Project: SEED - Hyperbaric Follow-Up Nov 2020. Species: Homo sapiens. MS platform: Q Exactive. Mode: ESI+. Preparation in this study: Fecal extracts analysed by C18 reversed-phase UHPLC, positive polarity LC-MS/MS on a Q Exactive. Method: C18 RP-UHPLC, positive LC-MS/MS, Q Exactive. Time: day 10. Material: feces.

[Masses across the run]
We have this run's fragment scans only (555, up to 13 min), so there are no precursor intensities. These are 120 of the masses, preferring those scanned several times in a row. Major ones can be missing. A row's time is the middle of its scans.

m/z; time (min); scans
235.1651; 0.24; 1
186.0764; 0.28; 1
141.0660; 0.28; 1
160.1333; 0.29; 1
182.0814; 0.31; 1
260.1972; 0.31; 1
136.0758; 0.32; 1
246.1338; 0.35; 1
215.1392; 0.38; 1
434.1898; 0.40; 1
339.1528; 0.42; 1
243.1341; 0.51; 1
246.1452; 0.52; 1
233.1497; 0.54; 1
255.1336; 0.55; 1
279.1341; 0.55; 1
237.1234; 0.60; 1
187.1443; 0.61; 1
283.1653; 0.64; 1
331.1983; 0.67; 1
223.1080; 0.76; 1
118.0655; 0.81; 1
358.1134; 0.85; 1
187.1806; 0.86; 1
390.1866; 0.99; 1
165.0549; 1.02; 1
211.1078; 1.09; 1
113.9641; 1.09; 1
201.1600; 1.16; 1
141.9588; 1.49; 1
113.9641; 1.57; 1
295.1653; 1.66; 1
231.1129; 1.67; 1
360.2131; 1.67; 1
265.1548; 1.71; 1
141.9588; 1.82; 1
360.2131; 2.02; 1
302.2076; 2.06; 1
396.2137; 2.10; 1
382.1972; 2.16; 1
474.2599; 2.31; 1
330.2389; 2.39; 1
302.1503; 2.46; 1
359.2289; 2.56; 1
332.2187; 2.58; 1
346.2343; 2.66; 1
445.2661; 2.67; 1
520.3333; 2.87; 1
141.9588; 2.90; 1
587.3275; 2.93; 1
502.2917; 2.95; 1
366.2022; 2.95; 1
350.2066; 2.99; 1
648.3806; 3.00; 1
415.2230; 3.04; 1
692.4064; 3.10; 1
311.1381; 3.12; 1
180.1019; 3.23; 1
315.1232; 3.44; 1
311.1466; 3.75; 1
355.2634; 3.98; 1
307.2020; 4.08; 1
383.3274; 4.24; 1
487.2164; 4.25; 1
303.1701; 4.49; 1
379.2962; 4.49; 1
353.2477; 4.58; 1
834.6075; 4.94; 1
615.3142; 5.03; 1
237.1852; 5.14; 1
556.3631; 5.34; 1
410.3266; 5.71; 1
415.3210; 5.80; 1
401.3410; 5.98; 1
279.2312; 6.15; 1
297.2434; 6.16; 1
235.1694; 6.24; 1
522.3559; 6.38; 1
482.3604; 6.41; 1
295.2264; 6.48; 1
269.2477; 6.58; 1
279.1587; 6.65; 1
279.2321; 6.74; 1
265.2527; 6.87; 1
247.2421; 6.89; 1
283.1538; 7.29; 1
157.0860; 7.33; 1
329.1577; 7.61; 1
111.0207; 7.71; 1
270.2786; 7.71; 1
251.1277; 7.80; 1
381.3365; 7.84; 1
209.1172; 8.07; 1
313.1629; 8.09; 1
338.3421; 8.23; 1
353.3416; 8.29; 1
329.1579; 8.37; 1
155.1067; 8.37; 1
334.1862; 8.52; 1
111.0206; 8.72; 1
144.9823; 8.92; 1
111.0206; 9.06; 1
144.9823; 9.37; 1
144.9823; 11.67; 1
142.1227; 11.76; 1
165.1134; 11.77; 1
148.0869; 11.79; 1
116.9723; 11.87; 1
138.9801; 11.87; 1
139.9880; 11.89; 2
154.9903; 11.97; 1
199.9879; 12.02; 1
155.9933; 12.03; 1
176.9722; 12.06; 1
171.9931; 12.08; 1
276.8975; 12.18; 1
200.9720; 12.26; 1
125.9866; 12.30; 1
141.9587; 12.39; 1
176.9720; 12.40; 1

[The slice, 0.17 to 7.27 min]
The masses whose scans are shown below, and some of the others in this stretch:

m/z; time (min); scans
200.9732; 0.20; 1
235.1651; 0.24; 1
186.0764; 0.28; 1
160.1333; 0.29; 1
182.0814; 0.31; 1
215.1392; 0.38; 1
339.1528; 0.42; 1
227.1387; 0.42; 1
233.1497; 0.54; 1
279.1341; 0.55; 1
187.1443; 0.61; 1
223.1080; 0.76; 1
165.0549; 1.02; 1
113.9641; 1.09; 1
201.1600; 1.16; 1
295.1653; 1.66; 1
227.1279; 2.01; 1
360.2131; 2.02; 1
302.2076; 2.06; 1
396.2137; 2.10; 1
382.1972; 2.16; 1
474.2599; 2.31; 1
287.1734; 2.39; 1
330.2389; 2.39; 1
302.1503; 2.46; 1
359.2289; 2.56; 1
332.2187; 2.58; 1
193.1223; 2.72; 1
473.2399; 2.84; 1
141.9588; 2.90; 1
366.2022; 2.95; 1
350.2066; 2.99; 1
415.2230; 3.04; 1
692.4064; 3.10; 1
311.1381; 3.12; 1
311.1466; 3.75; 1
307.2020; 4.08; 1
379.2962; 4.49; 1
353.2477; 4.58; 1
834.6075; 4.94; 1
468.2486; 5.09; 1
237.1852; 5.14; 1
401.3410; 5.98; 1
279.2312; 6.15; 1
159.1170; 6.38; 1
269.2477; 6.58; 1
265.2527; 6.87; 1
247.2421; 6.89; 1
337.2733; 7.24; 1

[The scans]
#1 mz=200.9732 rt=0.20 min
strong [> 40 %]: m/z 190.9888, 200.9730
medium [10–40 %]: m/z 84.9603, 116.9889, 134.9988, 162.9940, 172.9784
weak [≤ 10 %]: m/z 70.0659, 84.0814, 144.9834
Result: Likely calcium adduct ion: CaC8H3NO3+.

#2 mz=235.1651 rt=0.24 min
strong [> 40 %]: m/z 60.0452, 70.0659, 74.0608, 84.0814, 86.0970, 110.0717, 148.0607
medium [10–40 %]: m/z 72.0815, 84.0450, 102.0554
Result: Best ion formula, uncertain: C10H23N2O4+. The call may need more than this one scan.
Peak assignments:
- m/z 148.0607 C5H10NO4+ (C5H13N lost)
- m/z 102.0554 C4H8NO2+ (C6H15NO2 lost)
- m/z 86.0970 C5H12N+ (C5H11NO4 lost)
- m/z 84.0814 C5H10N+ (C5H13NO4 lost)
- m/z 84.0450 C4H6NO+
- m/z 74.0608 C3H8NO+ (C7H15NO3 lost)
- m/z 72.0815 C4H10N+ (C6H13NO4 lost)
- m/z 70.0659 C4H8N+ (C6H15NO4 lost)
- m/z 60.0452 C2H6NO+ (C8H17NO3 lost)

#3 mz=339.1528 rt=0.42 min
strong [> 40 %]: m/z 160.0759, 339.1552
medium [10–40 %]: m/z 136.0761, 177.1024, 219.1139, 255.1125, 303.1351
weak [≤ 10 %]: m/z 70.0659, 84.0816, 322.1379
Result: Fragments with one fitting formula: 136.0761 C8H10NO+. Commonly read as 136.0761 (tyrosine immonium), though other structures fit. No confident formula. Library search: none.

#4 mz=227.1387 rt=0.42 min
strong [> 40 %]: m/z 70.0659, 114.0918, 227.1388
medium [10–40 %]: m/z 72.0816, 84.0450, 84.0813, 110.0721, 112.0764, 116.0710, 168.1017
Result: C11H19N2O3+; most likely C11H18N2O3 as [M+H]+. No structure assigned.
Peak assignments:
- m/z 227.1388 C11H19N2O3+ (precursor)
- m/z 168.1017 C9H14NO2+ (C2H5NO lost)
- m/z 116.0710 C5H10NO2+ (C6H9NO lost)
- m/z 114.0918 C6H12NO+ (C5H7NO2 lost)
- m/z 112.0764 C6H10NO+ (C5H9NO2 lost)
- m/z 84.0813 C5H10N+ (C6H9NO3 lost)
- m/z 84.0450 C4H6NO+ (C7H13NO2 lost)
- m/z 72.0816 C4H10N+ (C7H9NO3 lost)
- m/z 70.0659 C4H8N+ (C7H11NO3 lost)

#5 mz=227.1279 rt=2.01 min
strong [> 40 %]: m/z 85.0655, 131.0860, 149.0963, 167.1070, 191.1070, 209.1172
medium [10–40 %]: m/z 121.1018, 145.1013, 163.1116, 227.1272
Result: Neutral losses: H2O to 209.1172, 2 H2O to 191.1070, C2H4O2 to 167.1070, CH2O2 + H2O to 163.1116. Fragments with one fitting formula: 167.1070 C10H15O2+, 149.0963 C10H13O+, 121.1018 C9H13+. No confident formula. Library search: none.

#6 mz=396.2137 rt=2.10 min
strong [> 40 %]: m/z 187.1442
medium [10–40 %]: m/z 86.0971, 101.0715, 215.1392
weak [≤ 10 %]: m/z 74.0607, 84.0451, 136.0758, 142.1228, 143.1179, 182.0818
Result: C19H30N3O6+; most likely C19H29N3O6 as [M+H]+. No structure assigned.
Peak assignments:
- m/z 215.1392 C10H19N2O3+ (C9H11NO3 lost)
- m/z 187.1442 C9H19N2O2+
- m/z 182.0818 C9H12NO3+
- m/z 143.1179 C7H15N2O+
- m/z 142.1228 C8H16NO+
- m/z 136.0758 C8H10NO+
- m/z 101.0715 C4H9N2O+
- m/z 86.0971 C5H12N+
- m/z 74.0607 C3H8NO+
Candidates for C19H29N3O6 [M+H]+, with the chance of each:
- Thr-Leu-Tyr, CC(C)CC(NC(=O)C(N)C(C)O)C(=O)NC(Cc1ccc(O)cc1)C(=O)O (27%)
- Thr-Ile-Tyr, CCC(C)C(NC(=O)C(N)C(C)O)C(=O)NC(Cc1ccc(O)cc1)C(=O)O (11%)
- other (62%)

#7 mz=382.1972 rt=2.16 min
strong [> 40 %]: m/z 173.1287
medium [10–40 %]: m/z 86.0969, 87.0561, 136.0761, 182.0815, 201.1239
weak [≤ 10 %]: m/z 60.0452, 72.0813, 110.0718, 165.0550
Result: C18H28N3O6+; most likely C18H27N3O6 as [M+H]+. No structure assigned.
Peak assignments:
- m/z 201.1239 C9H17N2O3+ (C9H11NO3 lost)
- m/z 182.0815 C9H12NO3+
- m/z 173.1287 C8H17N2O2+
- m/z 165.0550 C9H9O3+
- m/z 136.0761 C8H10NO+
- m/z 110.0718 C5H8N3+
- m/z 87.0561 C3H7N2O+
- m/z 86.0969 C5H12N+
- m/z 60.0452 C2H6NO+
Candidates for C18H27N3O6 [M+H]+, with the chance of each:
- Ser-Ile-Tyr, CCC(C)C(NC(=O)C(N)CO)C(=O)NC(Cc1ccc(O)cc1)C(=O)O (7%)
- Ser-Leu-Tyr, CC(C)CC(NC(=O)C(N)CO)C(=O)NC(Cc1ccc(O)cc1)C(=O)O (6%)
- other (87%)

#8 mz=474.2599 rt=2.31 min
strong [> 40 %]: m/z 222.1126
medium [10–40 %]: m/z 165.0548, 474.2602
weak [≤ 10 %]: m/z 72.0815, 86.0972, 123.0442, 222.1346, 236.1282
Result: [M+H]+ of C25H35N3O6, probably Di-dihydrocaffeoyl spermidine, O=C(CCc1ccc(O)c(O)c1)NCCCCNCCCNC(=O)CCc1ccc(O)c(O)c1. Class: Phenols.
Peak assignments:
- m/z 474.2602 C25H36N3O6+ (precursor)
- m/z 236.1282 C13H18NO3+ (piece *CCCCNC(=O)CCc1ccc(O)c(O)c1)
- m/z 222.1126 C12H16NO3+ (piece *CCCNC(=O)CCc1ccc(O)c(O)c1)
- m/z 165.0548 C9H9O3+ (piece *C(=O)CCc1ccc(O)c(O)c1)
- m/z 123.0442 C7H7O2+ (piece *Cc1ccc(O)c(O)c1)
- m/z 86.0972 C5H12N+
- m/z 72.0815 C4H10N+
Candidates for C25H35N3O6 [M+H]+, with the chance of each:
- Di-dihydrocaffeoyl spermidine, O=C(CCc1ccc(O)c(O)c1)NCCCCNCCCNC(=O)CCc1ccc(O)c(O)c1 (82%)
- NCCCCN(CCCNC(=O)CCc1ccc(O)c(O)c1)C(=O)CCc1ccc(O)c(O)c1 (6%)
- NCCCNCCCCN(C(=O)CCc1ccc(O)c(O)c1)C(=O)CCc1ccc(O)c(O)c1 (3%)
- NCCCN(CCCCNC(=O)CCc1ccc(O)c(O)c1)C(=O)CCc1ccc(O)c(O)c1 (3%)
- other (6%)

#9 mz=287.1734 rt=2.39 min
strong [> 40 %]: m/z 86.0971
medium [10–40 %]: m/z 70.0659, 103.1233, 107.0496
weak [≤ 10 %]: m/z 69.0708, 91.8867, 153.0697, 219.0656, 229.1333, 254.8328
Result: Fragments with one fitting formula: 107.0496 C7H7O+, 103.1233 C5H15N2+, 86.0971 C5H12N+. Commonly read as 86.0971 (leucine or isoleucine immonium), though other structures fit. No confident formula. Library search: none.

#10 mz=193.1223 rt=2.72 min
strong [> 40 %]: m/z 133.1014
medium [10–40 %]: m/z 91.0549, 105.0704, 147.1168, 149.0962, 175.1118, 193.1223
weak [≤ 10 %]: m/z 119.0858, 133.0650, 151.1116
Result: Likely Jasmonic acid, CCC=CCC1C(=O)CCC1CC(=O)O or a close isomer (C12H18O3, [M+H-H2O]+).
Peak assignments:
- m/z 193.1223 C12H17O2+ (precursor)
- m/z 175.1118 C12H15O+ (H2O lost)
- m/z 151.1116 C10H15O+ (C2H2O lost)
- m/z 149.0962 C10H13O+ (C2H4O lost)
- m/z 147.1168 C11H15+ (CH2O2 lost)
- m/z 133.1014 C10H13+ (C2H4O2 lost)
- m/z 133.0650 C9H9O+ (C3H8O lost)
- m/z 119.0858 C9H11+ (C3H6O2 lost)
- m/z 105.0704 C8H9+ (C4H8O2 lost)
- m/z 91.0549 C7H7+ (C5H10O2 lost)
Candidates for C12H18O3 [M+H-H2O]+, with the chance of each:
- Jasmonic acid, CCC=CCC1C(=O)CCC1CC(=O)O (45%)
- other (55%)

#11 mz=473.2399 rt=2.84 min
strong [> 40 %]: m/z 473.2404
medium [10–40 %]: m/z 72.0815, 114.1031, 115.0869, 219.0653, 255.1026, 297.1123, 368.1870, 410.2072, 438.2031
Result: Neutral losses: H2O + NH3 to 438.2031. Fragments with one fitting formula: 115.0869 C5H11N2O+, 114.1031 C5H12N3+. No confident formula. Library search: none.

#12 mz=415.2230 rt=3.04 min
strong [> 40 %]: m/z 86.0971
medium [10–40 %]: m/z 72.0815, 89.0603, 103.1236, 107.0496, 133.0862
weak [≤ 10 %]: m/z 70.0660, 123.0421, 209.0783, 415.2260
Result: Fragments with one fitting formula: 133.0862 C6H13O3+, 107.0496 C7H7O+, 103.1236 C5H15N2+, 89.0603 C4H9O2+. Commonly read as 89.0603 (polyethylene glycol unit), though other structures fit. No confident formula. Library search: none.

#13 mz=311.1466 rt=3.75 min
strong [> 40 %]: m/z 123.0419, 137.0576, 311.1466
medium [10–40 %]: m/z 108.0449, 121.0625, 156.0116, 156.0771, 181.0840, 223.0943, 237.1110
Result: Best ion formula, uncertain: C14H24NaO6+. The call may need more than this one scan.
Peak assignments:
- m/z 311.1466 C14H24NaO6+ (precursor)
- m/z 237.1110 C11H18NaO4+ (C3H6O2 lost)
- m/z 223.0943 C10H16NaO4+ (C4H8O2 lost)
- m/z 181.0840 C8H14NaO3+ (C6H10O3 lost)
- m/z 137.0576 C6H10NaO2+ (C8H14O4 lost)
- m/z 123.0419 C5H8NaO2+ (C9H16O4 lost)
- m/z 121.0625 C6H10NaO+ (C8H14O5 lost)

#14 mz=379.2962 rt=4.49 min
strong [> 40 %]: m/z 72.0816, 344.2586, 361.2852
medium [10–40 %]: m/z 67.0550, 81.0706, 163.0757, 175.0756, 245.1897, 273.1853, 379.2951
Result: C22H39N2O3+; most likely C22H38N2O3 as [M+H]+. No structure assigned.
Peak assignments:
- m/z 379.2951 C22H39N2O3+ (precursor)
- m/z 361.2852 C22H37N2O2+ (H2O lost)
- m/z 344.2586 C22H34NO2+ (H2O + NH3 lost)
- m/z 245.1897 C17H25O+ (C5H14N2O2 lost)
- m/z 175.0756 C11H11O2+
- m/z 163.0757 C10H11O2+
- m/z 81.0706 C6H9+
- m/z 72.0816 C4H10N+
- m/z 67.0550 C5H7+

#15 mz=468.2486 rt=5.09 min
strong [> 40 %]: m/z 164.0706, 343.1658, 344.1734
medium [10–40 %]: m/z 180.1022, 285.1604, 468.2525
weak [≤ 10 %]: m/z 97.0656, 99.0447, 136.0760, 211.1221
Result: Fragments with one fitting formula: 136.0760 C8H10NO+, 99.0447 C5H7O2+. Formula candidates: C22H40NNaO6P+ 0.19. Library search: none.

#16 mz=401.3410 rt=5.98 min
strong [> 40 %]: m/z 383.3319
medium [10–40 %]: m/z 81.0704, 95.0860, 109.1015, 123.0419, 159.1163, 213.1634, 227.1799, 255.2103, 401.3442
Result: Best ion formula, uncertain: C27H45O2+.
Peak assignments:
- m/z 401.3442 C27H45O2+ (precursor)
- m/z 383.3319 C27H43O+ (H2O lost)
- m/z 255.2103 C19H27+ (C8H18O2 lost)
- m/z 227.1799 C17H23+ (C10H22O2 lost)
- m/z 213.1634 C16H21+ (C11H24O2 lost)
- m/z 159.1163 C12H15+
- m/z 109.1015 C8H13+
- m/z 95.0860 C7H11+
- m/z 81.0704 C6H9+

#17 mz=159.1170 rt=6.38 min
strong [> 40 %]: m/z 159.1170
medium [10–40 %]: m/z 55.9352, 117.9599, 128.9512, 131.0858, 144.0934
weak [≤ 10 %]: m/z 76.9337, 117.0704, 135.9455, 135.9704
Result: Best ion formula, uncertain: C12H15+. The call may need more than this one scan.

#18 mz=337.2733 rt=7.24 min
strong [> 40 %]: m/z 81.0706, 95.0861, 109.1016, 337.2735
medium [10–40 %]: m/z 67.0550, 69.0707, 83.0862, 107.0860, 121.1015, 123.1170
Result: A weak lead: MG 18:2, C21H38O4, [M+H-H2O]+.
Peak assignments:
- m/z 337.2735 C21H37O3+ (precursor)
- m/z 123.1170 C9H15+
- m/z 121.1015 C9H13+
- m/z 109.1016 C8H13+
- m/z 107.0860 C8H11+
- m/z 95.0861 C7H11+
- m/z 83.0862 C6H11+
- m/z 81.0706 C6H9+
- m/z 69.0707 C5H9+
- m/z 67.0550 C5H7+

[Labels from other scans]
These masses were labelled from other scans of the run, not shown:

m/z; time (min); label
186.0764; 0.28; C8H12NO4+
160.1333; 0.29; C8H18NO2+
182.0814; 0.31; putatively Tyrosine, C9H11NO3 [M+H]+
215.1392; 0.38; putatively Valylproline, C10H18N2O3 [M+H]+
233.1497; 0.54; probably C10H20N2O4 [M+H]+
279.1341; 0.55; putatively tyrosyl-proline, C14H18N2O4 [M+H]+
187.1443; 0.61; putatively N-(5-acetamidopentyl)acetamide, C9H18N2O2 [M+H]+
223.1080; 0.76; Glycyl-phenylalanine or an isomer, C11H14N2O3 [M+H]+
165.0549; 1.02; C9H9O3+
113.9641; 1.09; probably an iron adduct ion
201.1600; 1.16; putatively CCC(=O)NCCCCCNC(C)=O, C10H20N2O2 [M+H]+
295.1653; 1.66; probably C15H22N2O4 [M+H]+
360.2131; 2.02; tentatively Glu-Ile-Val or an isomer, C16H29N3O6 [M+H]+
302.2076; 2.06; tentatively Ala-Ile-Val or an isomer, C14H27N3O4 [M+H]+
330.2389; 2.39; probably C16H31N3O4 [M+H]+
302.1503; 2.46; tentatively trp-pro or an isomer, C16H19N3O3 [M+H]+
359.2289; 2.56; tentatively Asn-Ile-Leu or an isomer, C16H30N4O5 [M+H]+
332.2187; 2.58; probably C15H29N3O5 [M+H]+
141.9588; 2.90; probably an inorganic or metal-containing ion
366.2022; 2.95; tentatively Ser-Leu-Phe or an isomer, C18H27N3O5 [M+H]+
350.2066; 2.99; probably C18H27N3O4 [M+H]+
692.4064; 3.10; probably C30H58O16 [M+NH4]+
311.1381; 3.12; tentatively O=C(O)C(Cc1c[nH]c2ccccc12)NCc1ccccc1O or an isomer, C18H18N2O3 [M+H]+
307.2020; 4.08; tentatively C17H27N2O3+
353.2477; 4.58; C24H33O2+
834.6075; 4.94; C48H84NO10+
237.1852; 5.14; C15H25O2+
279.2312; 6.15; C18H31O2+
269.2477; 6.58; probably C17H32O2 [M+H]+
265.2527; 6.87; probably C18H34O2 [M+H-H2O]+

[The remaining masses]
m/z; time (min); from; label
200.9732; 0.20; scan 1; probably a calcium adduct ion
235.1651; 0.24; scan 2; tentatively C10H23N2O4+
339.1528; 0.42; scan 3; no label
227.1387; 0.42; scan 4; probably C11H18N2O3 [M+H]+
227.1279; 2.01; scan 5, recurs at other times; no label (perhaps background, or a peak's tail)
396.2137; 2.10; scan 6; probably C19H29N3O6 [M+H]+
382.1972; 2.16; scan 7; probably C18H27N3O6 [M+H]+
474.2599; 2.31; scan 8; likely Di-dihydrocaffeoyl spermidine, C25H35N3O6 [M+H]+
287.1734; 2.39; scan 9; no label
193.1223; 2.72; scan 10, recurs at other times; likely Jasmonic acid or an isomer, C12H18O3 [M+H-H2O]+ (perhaps background, or a peak's tail)
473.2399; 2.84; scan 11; no label
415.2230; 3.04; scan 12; no label
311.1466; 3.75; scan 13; tentatively C14H24NaO6+
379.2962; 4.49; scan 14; probably C22H38N2O3 [M+H]+
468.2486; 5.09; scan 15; no label
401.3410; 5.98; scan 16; tentatively C27H45O2+
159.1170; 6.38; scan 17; tentatively C12H15+
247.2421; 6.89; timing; probably [M+H-2H2O]+ of the molecule that gives 265.2527 (C18H34O2)
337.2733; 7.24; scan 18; tentatively MG 18:2, C21H38O4 [M+H-H2O]+

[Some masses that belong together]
- At 6.87 min, 2 masses probably come from one molecule, C18H34O2: 265.2527 [M+H-H2O]+ and 247.2421 [M+H-2H2O]+.